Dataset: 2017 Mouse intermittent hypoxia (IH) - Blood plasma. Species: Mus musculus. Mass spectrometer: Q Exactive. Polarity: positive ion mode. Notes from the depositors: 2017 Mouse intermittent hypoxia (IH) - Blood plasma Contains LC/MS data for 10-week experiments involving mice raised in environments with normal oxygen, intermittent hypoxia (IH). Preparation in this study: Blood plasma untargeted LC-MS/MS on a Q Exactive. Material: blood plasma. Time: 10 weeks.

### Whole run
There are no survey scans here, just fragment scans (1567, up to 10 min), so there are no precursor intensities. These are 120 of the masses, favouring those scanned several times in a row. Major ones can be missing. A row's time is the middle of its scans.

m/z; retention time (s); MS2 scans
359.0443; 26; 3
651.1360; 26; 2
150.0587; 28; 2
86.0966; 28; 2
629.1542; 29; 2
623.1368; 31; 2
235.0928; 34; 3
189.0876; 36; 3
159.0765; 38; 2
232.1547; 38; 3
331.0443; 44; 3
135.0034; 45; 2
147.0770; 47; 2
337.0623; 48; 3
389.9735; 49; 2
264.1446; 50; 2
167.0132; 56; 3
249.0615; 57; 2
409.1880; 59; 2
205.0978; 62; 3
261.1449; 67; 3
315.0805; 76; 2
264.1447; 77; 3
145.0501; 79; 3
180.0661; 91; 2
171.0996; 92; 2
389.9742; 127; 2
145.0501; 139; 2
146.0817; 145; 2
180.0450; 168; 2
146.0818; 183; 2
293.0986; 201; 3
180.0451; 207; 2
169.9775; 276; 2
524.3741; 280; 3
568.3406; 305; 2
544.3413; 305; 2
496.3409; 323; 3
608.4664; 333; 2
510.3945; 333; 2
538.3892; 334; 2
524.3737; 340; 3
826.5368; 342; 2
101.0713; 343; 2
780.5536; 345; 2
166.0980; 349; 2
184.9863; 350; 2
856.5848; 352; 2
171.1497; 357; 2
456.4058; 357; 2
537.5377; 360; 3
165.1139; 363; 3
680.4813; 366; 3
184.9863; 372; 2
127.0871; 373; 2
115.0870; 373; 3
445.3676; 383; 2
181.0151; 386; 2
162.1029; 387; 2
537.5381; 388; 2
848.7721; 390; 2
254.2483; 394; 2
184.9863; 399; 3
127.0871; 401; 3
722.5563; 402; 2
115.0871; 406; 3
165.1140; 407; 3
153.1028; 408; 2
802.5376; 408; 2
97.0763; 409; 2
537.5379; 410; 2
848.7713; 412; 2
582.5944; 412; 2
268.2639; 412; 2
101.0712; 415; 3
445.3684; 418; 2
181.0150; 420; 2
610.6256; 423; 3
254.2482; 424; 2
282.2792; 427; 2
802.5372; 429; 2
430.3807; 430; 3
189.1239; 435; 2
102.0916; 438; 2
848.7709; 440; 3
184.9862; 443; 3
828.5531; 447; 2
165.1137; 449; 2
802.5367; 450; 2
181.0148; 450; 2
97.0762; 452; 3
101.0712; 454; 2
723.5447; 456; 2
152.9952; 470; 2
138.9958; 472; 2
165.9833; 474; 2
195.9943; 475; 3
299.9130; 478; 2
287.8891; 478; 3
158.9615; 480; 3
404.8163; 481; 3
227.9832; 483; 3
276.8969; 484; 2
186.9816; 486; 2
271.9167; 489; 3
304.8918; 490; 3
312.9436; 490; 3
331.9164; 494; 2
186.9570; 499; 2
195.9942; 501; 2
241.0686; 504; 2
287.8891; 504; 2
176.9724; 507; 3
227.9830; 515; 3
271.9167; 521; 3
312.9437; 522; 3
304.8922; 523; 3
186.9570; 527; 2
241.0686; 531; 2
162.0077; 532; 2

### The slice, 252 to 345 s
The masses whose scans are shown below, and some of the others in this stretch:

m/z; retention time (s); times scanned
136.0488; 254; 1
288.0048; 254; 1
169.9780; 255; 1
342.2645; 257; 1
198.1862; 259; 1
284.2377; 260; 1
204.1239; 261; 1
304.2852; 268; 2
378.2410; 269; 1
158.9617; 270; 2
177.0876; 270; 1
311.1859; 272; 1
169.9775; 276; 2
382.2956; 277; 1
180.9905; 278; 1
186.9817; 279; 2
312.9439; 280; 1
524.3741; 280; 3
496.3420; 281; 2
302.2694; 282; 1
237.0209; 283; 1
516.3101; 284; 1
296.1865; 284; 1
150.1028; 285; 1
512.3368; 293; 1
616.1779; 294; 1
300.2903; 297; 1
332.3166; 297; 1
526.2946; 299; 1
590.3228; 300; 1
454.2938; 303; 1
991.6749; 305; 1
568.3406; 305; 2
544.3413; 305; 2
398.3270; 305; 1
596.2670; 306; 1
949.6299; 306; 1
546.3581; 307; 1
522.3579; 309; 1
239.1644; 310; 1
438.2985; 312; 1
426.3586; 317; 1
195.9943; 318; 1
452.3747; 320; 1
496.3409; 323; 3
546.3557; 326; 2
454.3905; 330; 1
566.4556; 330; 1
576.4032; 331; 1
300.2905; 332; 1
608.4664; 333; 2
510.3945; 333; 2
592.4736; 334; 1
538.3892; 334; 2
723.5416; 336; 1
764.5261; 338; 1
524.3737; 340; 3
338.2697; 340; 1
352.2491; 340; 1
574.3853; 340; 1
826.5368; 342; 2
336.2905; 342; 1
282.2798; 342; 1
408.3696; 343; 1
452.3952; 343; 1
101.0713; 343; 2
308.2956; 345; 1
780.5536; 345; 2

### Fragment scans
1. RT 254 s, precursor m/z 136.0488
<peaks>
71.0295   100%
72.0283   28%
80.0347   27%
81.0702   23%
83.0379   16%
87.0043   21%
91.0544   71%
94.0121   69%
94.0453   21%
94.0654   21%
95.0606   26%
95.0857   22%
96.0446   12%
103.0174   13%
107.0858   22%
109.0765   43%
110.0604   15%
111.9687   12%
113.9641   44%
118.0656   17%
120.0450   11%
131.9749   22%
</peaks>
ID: Fragments with one fitting formula: 81.0702 C6H9+. No confident formula. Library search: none.

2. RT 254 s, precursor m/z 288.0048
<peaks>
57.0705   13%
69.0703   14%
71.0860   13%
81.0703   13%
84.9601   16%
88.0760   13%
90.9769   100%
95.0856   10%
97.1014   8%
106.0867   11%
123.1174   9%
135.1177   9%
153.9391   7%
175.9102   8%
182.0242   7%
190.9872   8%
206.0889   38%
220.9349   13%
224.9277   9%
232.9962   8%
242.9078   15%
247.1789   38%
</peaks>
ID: Fragments with one fitting formula: 81.0703 C6H9+, 71.0860 C5H11+, 69.0703 C5H9+, 57.0705 C4H9+. No confident formula. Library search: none.

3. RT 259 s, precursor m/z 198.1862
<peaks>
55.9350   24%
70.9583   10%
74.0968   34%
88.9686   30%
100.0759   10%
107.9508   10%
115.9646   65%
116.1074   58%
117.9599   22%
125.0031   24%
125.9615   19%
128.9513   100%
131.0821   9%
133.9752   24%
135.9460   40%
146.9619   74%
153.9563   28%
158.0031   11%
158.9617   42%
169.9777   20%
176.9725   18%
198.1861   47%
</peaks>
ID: Ion formula probably C12H24NO+. The call may need more than this one scan. Some main peaks are unassigned, so the spectrum may be mixed.

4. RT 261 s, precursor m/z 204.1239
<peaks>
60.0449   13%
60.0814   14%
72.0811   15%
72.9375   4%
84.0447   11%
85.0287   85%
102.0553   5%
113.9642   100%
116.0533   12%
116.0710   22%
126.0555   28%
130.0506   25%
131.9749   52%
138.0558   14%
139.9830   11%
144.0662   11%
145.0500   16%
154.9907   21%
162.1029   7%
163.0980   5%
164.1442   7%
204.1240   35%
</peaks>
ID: Ion formula probably C9H18NO4+. Estimated probability 0.66.
Peak assignments:
  204.1240 C9H18NO4+ (precursor)
  145.0500 C6H9O4+
  144.0662 C6H10NO3+
  138.0558 C7H8NO2+
  130.0506 C5H8NO3+
  126.0555 C6H8NO2+
  116.0710 C5H10NO2+
  102.0553 C4H8NO2+
  85.0287 C4H5O2+
  84.0447 C4H6NO+
  72.0811 C4H10N+
  60.0814 C3H10N+
  60.0449 C2H6NO+

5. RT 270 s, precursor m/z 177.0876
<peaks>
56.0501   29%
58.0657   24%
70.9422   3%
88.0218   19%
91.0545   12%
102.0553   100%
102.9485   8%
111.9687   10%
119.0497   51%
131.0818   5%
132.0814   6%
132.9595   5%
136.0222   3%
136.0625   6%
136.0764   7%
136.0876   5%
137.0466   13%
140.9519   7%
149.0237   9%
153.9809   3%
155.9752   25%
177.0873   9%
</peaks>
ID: [M+H]+ of C6H12N2O4; best candidate, uncertain: Ethylenediaminediacetic acid, O=C(O)CNCCNCC(=O)O. Estimated probability 0.58. Class: Carboxylic acids and derivatives.
Peak assignments:
  177.0873 C6H13N2O4+ (precursor)
  131.0818 C5H11N2O2+
  102.0553 C4H8NO2+
  58.0657 C3H8N+
  56.0501 C3H6N+
Ranked candidates for C6H12N2O4 [M+H]+:
  Ethylenediaminediacetic acid, O=C(O)CNCCNCC(=O)O: 58%
  2-amino-3-(carboxymethylamino)butanoic acid, CC(NCC(=O)O)C(N)C(=O)O: 10%
  2-amino-4-(2-aminoacetyl)oxybutanoic acid, NCC(=O)OCCC(N)C(=O)O: 6%
  none of these: 26%

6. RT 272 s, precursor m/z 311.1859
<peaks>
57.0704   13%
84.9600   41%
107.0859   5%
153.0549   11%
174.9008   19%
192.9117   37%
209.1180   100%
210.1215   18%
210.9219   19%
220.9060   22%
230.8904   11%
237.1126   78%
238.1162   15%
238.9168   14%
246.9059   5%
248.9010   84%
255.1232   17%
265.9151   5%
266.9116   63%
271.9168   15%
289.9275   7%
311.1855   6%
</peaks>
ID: Ion formula probably C17H27O5+. The call may need more than this one scan. Some main peaks are unassigned, so the spectrum may be mixed.

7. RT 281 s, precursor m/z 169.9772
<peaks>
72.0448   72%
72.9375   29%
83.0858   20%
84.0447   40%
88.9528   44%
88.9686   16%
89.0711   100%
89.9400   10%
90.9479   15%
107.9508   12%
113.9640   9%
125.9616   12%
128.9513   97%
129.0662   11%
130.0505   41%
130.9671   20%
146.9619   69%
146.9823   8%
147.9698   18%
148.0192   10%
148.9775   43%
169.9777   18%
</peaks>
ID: Likely inorganic or metal-containing ion. Estimated probability 0.80.

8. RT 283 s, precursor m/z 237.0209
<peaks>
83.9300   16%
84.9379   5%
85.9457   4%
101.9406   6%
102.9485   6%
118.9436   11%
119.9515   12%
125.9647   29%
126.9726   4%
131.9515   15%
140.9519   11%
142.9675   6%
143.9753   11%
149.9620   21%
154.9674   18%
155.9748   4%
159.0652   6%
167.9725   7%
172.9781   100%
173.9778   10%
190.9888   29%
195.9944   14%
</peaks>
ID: Likely inorganic or metal-containing ion. Estimated probability 0.80.

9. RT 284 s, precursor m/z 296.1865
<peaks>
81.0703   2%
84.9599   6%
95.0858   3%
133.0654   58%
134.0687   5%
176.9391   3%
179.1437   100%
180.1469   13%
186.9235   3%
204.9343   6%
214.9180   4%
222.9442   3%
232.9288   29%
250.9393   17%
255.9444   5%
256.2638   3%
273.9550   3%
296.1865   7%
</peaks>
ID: Ion formula probably C16H26NO4+. Estimated probability 0.69.
Peak assignments:
  296.1865 C16H26NO4+ (precursor)
  179.1437 C12H19O+
  133.0654 C9H9O+

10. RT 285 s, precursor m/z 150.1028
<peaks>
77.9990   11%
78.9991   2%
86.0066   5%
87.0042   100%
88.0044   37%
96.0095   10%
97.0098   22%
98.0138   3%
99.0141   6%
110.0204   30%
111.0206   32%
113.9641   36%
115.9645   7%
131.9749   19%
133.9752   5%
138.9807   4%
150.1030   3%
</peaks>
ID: Ion formula probably C8H12N3+. The call may need more than this one scan. Some main peaks are unassigned, so the spectrum may be mixed.

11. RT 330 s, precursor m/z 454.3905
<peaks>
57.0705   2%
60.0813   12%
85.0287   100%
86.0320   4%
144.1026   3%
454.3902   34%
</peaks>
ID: Fragments are those of a acylcarnitine. Mass fits CAR 20:1, C27H51NO4, as [M+H]+.
Peak assignments:
  454.3902 C27H52NO4+ (precursor)
  85.0287 C4H5O2+
  60.0813 C3H10N+

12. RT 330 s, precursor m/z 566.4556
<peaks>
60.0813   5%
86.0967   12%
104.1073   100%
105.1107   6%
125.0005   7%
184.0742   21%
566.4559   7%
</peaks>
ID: The ion is C30H65NO6P+. Estimated probability 1.00. Class: Glycerophospholipids.
Peak assignments:
  566.4559 C30H65NO6P+ (precursor)
  184.0742 C5H15NO4P+
  125.0005 C2H6O4P+
  104.1073 C5H14NO+
  86.0967 C5H12N+
  60.0813 C3H10N+

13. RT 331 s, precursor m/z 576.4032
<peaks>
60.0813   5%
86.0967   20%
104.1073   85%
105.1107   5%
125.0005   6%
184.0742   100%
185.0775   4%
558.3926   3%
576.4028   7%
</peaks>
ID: Fragments are those of a lysophosphatidylcholine. Mass fits LPC 22:2, C30H58NO7P, as [M+H]+.
Peak assignments:
  576.4028 C30H59NO7P+ (precursor)
  184.0742 C5H15NO4P+
  125.0005 C2H6O4P+
  104.1073 C5H14NO+
  86.0967 C5H12N+
  60.0813 C3H10N+

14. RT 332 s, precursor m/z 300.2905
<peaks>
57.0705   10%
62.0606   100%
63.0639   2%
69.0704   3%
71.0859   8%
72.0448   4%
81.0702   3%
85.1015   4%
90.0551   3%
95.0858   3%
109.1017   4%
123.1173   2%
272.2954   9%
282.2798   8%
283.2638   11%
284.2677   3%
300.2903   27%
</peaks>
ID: Putatively Palmitoylethanolamide (C18H37NO2, [M+H]+): CCCCCCCCCCCCCCCC(=O)NCCO The spectrum does not place double bonds or branches. Belongs to Carboximidic acids and derivatives.
Peak assignments:
  300.2903 C18H38NO2+ (precursor)
  283.2638 C18H35O2+
  282.2798 C18H36NO+
  123.1173 C9H15+
  109.1017 C8H13+
  95.0858 C7H11+
  85.1015 C6H13+
  81.0702 C6H9+
  71.0859 C5H11+
  69.0704 C5H9+
  62.0606 C2H8NO+
  57.0705 C4H9+

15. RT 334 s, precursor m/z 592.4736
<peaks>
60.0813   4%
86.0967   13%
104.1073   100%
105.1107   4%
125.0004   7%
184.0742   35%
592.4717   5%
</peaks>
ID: [M+H]+ of LPC O-24:1, C32H66NO6P. Estimated probability 0.95.
Peak assignments:
  592.4717 C32H67NO6P+ (precursor)
  184.0742 C5H15NO4P+
  125.0004 C2H6O4P+
  104.1073 C5H14NO+
  86.0967 C5H12N+
  60.0813 C3H10N+

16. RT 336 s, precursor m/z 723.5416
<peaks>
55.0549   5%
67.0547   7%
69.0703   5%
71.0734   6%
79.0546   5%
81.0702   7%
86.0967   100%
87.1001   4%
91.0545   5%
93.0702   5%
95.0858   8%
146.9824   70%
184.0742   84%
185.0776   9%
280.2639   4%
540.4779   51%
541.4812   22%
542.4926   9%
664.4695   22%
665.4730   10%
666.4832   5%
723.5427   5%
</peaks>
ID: Likely formula C39H77N2O6P ([M+Na]+, ion C39H77N2NaO6P+). Estimated probability 0.95. Class: Sphingolipids.
Peak assignments:
  723.5427 C39H77N2NaO6P+ (precursor)
  666.4832 C36H70NNaO6P+
  664.4695 C36H68NNaO6P+
  280.2639 C18H34NO+
  146.9824 C2H5NaO4P+
  95.0858 C7H11+
  93.0702 C7H9+
  91.0545 C7H7+
  86.0967 C5H12N+
  81.0702 C6H9+
  79.0546 C6H7+
  69.0703 C5H9+
  67.0547 C5H7+
  55.0549 C4H7+

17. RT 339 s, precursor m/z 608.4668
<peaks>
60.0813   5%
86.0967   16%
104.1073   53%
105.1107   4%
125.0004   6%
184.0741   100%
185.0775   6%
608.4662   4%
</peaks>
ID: [M+H]+ of LPC 24:0, C32H66NO7P (rule-based lipid annotation).
Peak assignments:
  608.4662 C32H67NO7P+ (precursor)
  184.0741 C5H15NO4P+
  125.0004 C2H6O4P+
  104.1073 C5H14NO+
  86.0967 C5H12N+
  60.0813 C3H10N+

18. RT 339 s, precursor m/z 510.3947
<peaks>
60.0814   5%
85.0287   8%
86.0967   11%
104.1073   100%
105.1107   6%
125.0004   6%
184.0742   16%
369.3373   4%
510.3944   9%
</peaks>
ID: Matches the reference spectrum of LPC O-18:0: C26H56NO6P, ion [M+H]+. Branching and the place of the chain on the backbone are not determined. Compound class: ether lysophosphatidylcholine.
Peak assignments:
  510.3944 C26H57NO6P+ (precursor)
  184.0742 C5H15NO4P+
  125.0004 C2H6O4P+
  104.1073 C5H14NO+
  86.0967 C5H12N+
  60.0814 C3H10N+

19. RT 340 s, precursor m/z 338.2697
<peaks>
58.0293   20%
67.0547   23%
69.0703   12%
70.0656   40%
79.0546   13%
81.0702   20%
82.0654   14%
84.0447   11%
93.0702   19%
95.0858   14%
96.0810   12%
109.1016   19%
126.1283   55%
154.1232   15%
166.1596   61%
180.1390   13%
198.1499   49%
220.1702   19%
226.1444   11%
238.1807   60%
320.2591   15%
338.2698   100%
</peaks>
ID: The ion is C20H36NO3+. Estimated probability 0.97.
Peak assignments:
  338.2698 C20H36NO3+ (precursor)
  320.2591 C20H34NO2+
  238.1807 C14H24NO2+
  226.1444 C12H20NO3+
  220.1702 C14H22NO+
  198.1499 C11H20NO2+
  180.1390 C11H18NO+
  166.1596 C11H20N+
  154.1232 C9H16NO+
  126.1283 C8H16N+
  109.1016 C8H13+
  96.0810 C6H10N+
  95.0858 C7H11+
  93.0702 C7H9+
  84.0447 C4H6NO+
  82.0654 C5H8N+
  81.0702 C6H9+
  79.0546 C6H7+
  70.0656 C4H8N+
  69.0703 C5H9+
  67.0547 C5H7+
  58.0293 C2H4NO+

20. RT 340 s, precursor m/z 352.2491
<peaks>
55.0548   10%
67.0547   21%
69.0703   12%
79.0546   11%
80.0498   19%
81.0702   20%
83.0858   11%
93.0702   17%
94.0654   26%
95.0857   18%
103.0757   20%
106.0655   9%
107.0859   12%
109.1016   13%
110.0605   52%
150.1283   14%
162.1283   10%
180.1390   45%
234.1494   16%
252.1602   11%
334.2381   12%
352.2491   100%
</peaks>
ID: The ion is C20H34NO4+. Estimated probability 0.99.
Peak assignments:
  352.2491 C20H34NO4+ (precursor)
  334.2381 C20H32NO3+
  252.1602 C14H22NO3+
  234.1494 C14H20NO2+
  180.1390 C11H18NO+
  162.1283 C11H16N+
  150.1283 C10H16N+
  110.0605 C6H8NO+
  109.1016 C8H13+
  107.0859 C8H11+
  106.0655 C7H8N+
  103.0757 C5H11O2+
  95.0857 C7H11+
  94.0654 C6H8N+
  93.0702 C7H9+
  83.0858 C6H11+
  81.0702 C6H9+
  80.0498 C5H6N+
  79.0546 C6H7+
  69.0703 C5H9+
  67.0547 C5H7+
  55.0548 C4H7+

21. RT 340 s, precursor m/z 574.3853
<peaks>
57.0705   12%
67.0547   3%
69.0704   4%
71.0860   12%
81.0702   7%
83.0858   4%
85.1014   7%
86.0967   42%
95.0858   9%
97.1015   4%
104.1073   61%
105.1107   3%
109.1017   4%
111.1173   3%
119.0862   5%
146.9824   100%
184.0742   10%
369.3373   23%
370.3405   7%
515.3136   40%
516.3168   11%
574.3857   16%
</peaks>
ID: Likely formula C28H58NO7P ([M+Na]+, ion C28H58NNaO7P+). Estimated probability 0.95. Class: Glycerophospholipids.
Peak assignments:
  574.3857 C28H58NNaO7P+ (precursor)
  515.3136 C25H49NaO7P+
  369.3373 C23H45O3+
  146.9824 C2H5NaO4P+
  119.0862 C9H11+
  104.1073 C5H14NO+
  95.0858 C7H11+
  86.0967 C5H12N+
  85.1014 C6H13+
  81.0702 C6H9+
  71.0860 C5H11+
  57.0705 C4H9+

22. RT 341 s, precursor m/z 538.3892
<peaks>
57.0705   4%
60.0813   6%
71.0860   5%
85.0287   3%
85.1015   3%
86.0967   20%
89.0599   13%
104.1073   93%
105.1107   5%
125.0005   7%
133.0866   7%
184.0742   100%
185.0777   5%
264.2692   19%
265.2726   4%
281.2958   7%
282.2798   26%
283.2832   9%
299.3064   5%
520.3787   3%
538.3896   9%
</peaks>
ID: Level 3: LPC 19:0 | C27H56NO7P | [M+H]+.
Peak assignments:
  538.3896 C27H57NO7P+ (precursor)
  282.2798 C18H36NO+
  264.2692 C18H34N+
  184.0742 C5H15NO4P+
  125.0005 C2H6O4P+
  104.1073 C5H14NO+
  86.0967 C5H12N+
  71.0860 C5H11+
  60.0813 C3H10N+

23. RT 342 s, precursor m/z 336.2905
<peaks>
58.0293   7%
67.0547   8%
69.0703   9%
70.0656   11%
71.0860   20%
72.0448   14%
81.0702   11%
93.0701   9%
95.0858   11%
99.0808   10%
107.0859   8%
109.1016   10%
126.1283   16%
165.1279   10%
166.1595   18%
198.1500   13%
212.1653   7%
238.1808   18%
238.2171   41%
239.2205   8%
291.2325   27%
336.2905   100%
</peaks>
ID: The ion is C21H38NO2+. Estimated probability 0.91.
Peak assignments:
  336.2905 C21H38NO2+ (precursor)
  291.2325 C19H31O2+
  238.2171 C15H28NO+
  238.1808 C14H24NO2+
  212.1653 C12H22NO2+
  198.1500 C11H20NO2+
  166.1595 C11H20N+
  165.1279 C11H17O+
  126.1283 C8H16N+
  109.1016 C8H13+
  107.0859 C8H11+
  99.0808 C6H11O+
  95.0858 C7H11+
  93.0701 C7H9+
  81.0702 C6H9+
  72.0448 C3H6NO+
  71.0860 C5H11+
  70.0656 C4H8N+
  69.0703 C5H9+
  67.0547 C5H7+
  58.0293 C2H4NO+

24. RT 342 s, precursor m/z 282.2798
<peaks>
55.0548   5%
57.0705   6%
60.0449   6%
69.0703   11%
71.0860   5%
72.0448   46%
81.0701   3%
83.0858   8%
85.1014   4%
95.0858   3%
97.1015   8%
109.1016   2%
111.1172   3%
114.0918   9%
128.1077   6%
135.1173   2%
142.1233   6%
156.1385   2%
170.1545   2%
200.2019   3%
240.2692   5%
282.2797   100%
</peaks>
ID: Tentatively the lipid FA 16:1 amide of dimethylamine (C18H35NO, [M+H]+). Estimated probability 0.60.
Peak assignments:
  282.2797 C18H36NO+ (precursor)
  240.2692 C16H34N+
  200.2019 C12H26NO+
  170.1545 C10H20NO+
  156.1385 C9H18NO+
  142.1233 C8H16NO+
  135.1173 C10H15+
  128.1077 C7H14NO+
  114.0918 C6H12NO+
  111.1172 C8H15+
  109.1016 C8H13+
  97.1015 C7H13+
  95.0858 C7H11+
  85.1014 C6H13+
  83.0858 C6H11+
  81.0701 C6H9+
  72.0448 C3H6NO+
  71.0860 C5H11+
  69.0703 C5H9+
  60.0449 C2H6NO+
  57.0705 C4H9+
  55.0548 C4H7+

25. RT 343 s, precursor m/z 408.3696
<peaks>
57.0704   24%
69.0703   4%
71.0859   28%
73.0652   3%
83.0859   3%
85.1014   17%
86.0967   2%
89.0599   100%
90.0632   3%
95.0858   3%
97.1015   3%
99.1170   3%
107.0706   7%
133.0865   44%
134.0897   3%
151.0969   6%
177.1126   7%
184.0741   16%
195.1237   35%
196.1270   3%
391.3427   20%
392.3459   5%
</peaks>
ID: [M+NH4]+ of C22H46O5; a weak lead is 2-[2-[2-(2-tetradecoxyethoxy)ethoxy]ethoxy]ethanol, CCCCCCCCCCCCCCOCCOCCOCCOCCO or something close to it. Estimated probability 0.69. Class: Organooxygen compounds.
Peak assignments:
  391.3427 C22H47O5+
  195.1237 C8H19O5+
  151.0969 C6H15O4+
  107.0706 C4H11O3+
  85.1014 C6H13+
  71.0859 C5H11+
  69.0703 C5H9+
  57.0704 C4H9+

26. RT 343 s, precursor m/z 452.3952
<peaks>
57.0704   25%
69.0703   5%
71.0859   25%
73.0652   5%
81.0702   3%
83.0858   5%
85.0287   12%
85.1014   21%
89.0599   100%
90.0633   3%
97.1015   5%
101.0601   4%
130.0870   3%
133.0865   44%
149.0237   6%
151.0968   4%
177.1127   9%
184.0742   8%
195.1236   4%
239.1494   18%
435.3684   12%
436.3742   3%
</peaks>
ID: [M+NH4]+ of C24H50O6; a weak lead is CCCCCCCCCCCCCCOCCOCCOCCOCCOCCO or something close to it. Estimated probability 0.55. Class: Organooxygen compounds.
Peak assignments:
  435.3684 C24H51O6+
  239.1494 C10H23O6+
  195.1236 C8H19O5+
  151.0968 C6H15O4+
  97.1015 C7H13+
  85.1014 C6H13+
  85.0287 C4H5O2+
  83.0858 C6H11+
  73.0652 C4H9O+
  71.0859 C5H11+
  69.0703 C5H9+
  57.0704 C4H9+

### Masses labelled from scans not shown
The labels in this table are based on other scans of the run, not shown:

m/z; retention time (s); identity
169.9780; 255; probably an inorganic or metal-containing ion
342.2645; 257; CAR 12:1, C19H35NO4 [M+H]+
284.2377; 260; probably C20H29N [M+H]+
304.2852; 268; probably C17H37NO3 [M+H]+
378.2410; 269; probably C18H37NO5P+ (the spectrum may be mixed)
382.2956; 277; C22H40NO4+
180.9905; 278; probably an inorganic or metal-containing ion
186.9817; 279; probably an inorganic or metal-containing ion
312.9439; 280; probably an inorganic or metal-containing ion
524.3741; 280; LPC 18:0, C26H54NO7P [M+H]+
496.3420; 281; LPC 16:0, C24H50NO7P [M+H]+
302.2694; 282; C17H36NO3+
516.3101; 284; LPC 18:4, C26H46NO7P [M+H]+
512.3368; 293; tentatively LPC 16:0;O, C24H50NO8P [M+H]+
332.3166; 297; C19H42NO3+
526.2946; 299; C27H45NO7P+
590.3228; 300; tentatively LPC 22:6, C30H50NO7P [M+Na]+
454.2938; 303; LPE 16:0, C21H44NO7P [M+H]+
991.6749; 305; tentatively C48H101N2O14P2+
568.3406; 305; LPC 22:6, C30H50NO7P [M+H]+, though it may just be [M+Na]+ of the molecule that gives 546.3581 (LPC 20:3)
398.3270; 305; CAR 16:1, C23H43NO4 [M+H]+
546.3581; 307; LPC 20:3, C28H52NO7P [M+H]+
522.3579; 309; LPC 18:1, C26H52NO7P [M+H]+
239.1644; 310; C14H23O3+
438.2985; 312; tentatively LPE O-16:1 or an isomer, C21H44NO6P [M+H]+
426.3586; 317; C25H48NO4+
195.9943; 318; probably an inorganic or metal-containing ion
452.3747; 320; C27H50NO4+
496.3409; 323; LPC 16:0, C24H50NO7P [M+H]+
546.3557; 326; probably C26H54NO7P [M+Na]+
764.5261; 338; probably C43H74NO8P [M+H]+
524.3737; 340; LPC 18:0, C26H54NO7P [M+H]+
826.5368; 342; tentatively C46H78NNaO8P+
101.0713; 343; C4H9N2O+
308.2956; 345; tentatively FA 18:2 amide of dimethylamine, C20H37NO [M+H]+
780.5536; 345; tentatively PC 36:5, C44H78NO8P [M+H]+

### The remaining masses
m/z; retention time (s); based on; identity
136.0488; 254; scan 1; unassigned
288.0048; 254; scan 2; unassigned
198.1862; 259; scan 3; tentatively C12H24NO+ (the spectrum may be mixed)
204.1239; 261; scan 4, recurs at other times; tentatively C9H18NO4+ (perhaps background, or a peak's tail)
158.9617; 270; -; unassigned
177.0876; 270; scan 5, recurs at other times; tentatively Ethylenediaminediacetic acid, C6H12N2O4 [M+H]+ (perhaps background, or a peak's tail)
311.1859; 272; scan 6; tentatively C17H27O5+ (the spectrum may be mixed)
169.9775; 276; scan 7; probably an inorganic or metal-containing ion
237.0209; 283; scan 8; probably an inorganic or metal-containing ion
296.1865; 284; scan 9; tentatively C16H26NO4+
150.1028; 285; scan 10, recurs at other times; tentatively C8H12N3+ (the spectrum may be mixed) (perhaps background, or a peak's tail)
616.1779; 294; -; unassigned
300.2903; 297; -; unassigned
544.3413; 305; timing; probably [M+Na]+ of the molecule that gives 522.3579 (LPC 18:1)
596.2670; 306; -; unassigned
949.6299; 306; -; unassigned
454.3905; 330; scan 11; CAR 20:1, C27H51NO4 [M+H]+
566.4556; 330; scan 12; C30H65NO6P+
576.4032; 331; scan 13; LPC 22:2, C30H58NO7P [M+H]+
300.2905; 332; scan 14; putatively Palmitoylethanolamide or an isomer, C18H37NO2 [M+H]+
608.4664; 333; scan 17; LPC 24:0, C32H66NO7P [M+H]+
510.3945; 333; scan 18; putatively LPC O-18:0, C26H56NO6P [M+H]+
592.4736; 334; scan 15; LPC O-24:1, C32H66NO6P [M+H]+
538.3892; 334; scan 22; LPC 19:0, C27H56NO7P [M+H]+
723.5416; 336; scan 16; probably C39H77N2O6P [M+Na]+
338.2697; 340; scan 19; C20H36NO3+
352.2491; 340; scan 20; C20H34NO4+
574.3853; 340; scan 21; probably C28H58NO7P [M+Na]+
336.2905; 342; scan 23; C21H38NO2+
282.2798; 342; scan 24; tentatively FA 16:1 amide of dimethylamine, C18H35NO [M+H]+
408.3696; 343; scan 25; tentatively 2-[2-[2-(2-tetradecoxyethoxy)ethoxy]ethoxy]ethanol or an isomer, C22H46O5 [M+NH4]+, usually a lab contaminant
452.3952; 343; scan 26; tentatively CCCCCCCCCCCCCCOCCOCCOCCOCCOCCO or an isomer, C24H50O6 [M+NH4]+, usually a lab contaminant

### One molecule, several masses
- At 309 s, 2 masses probably come from one molecule, LPC 18:1 (C26H52NO7P): 522.3579 [M+H]+ and 544.3413 [M+Na]+.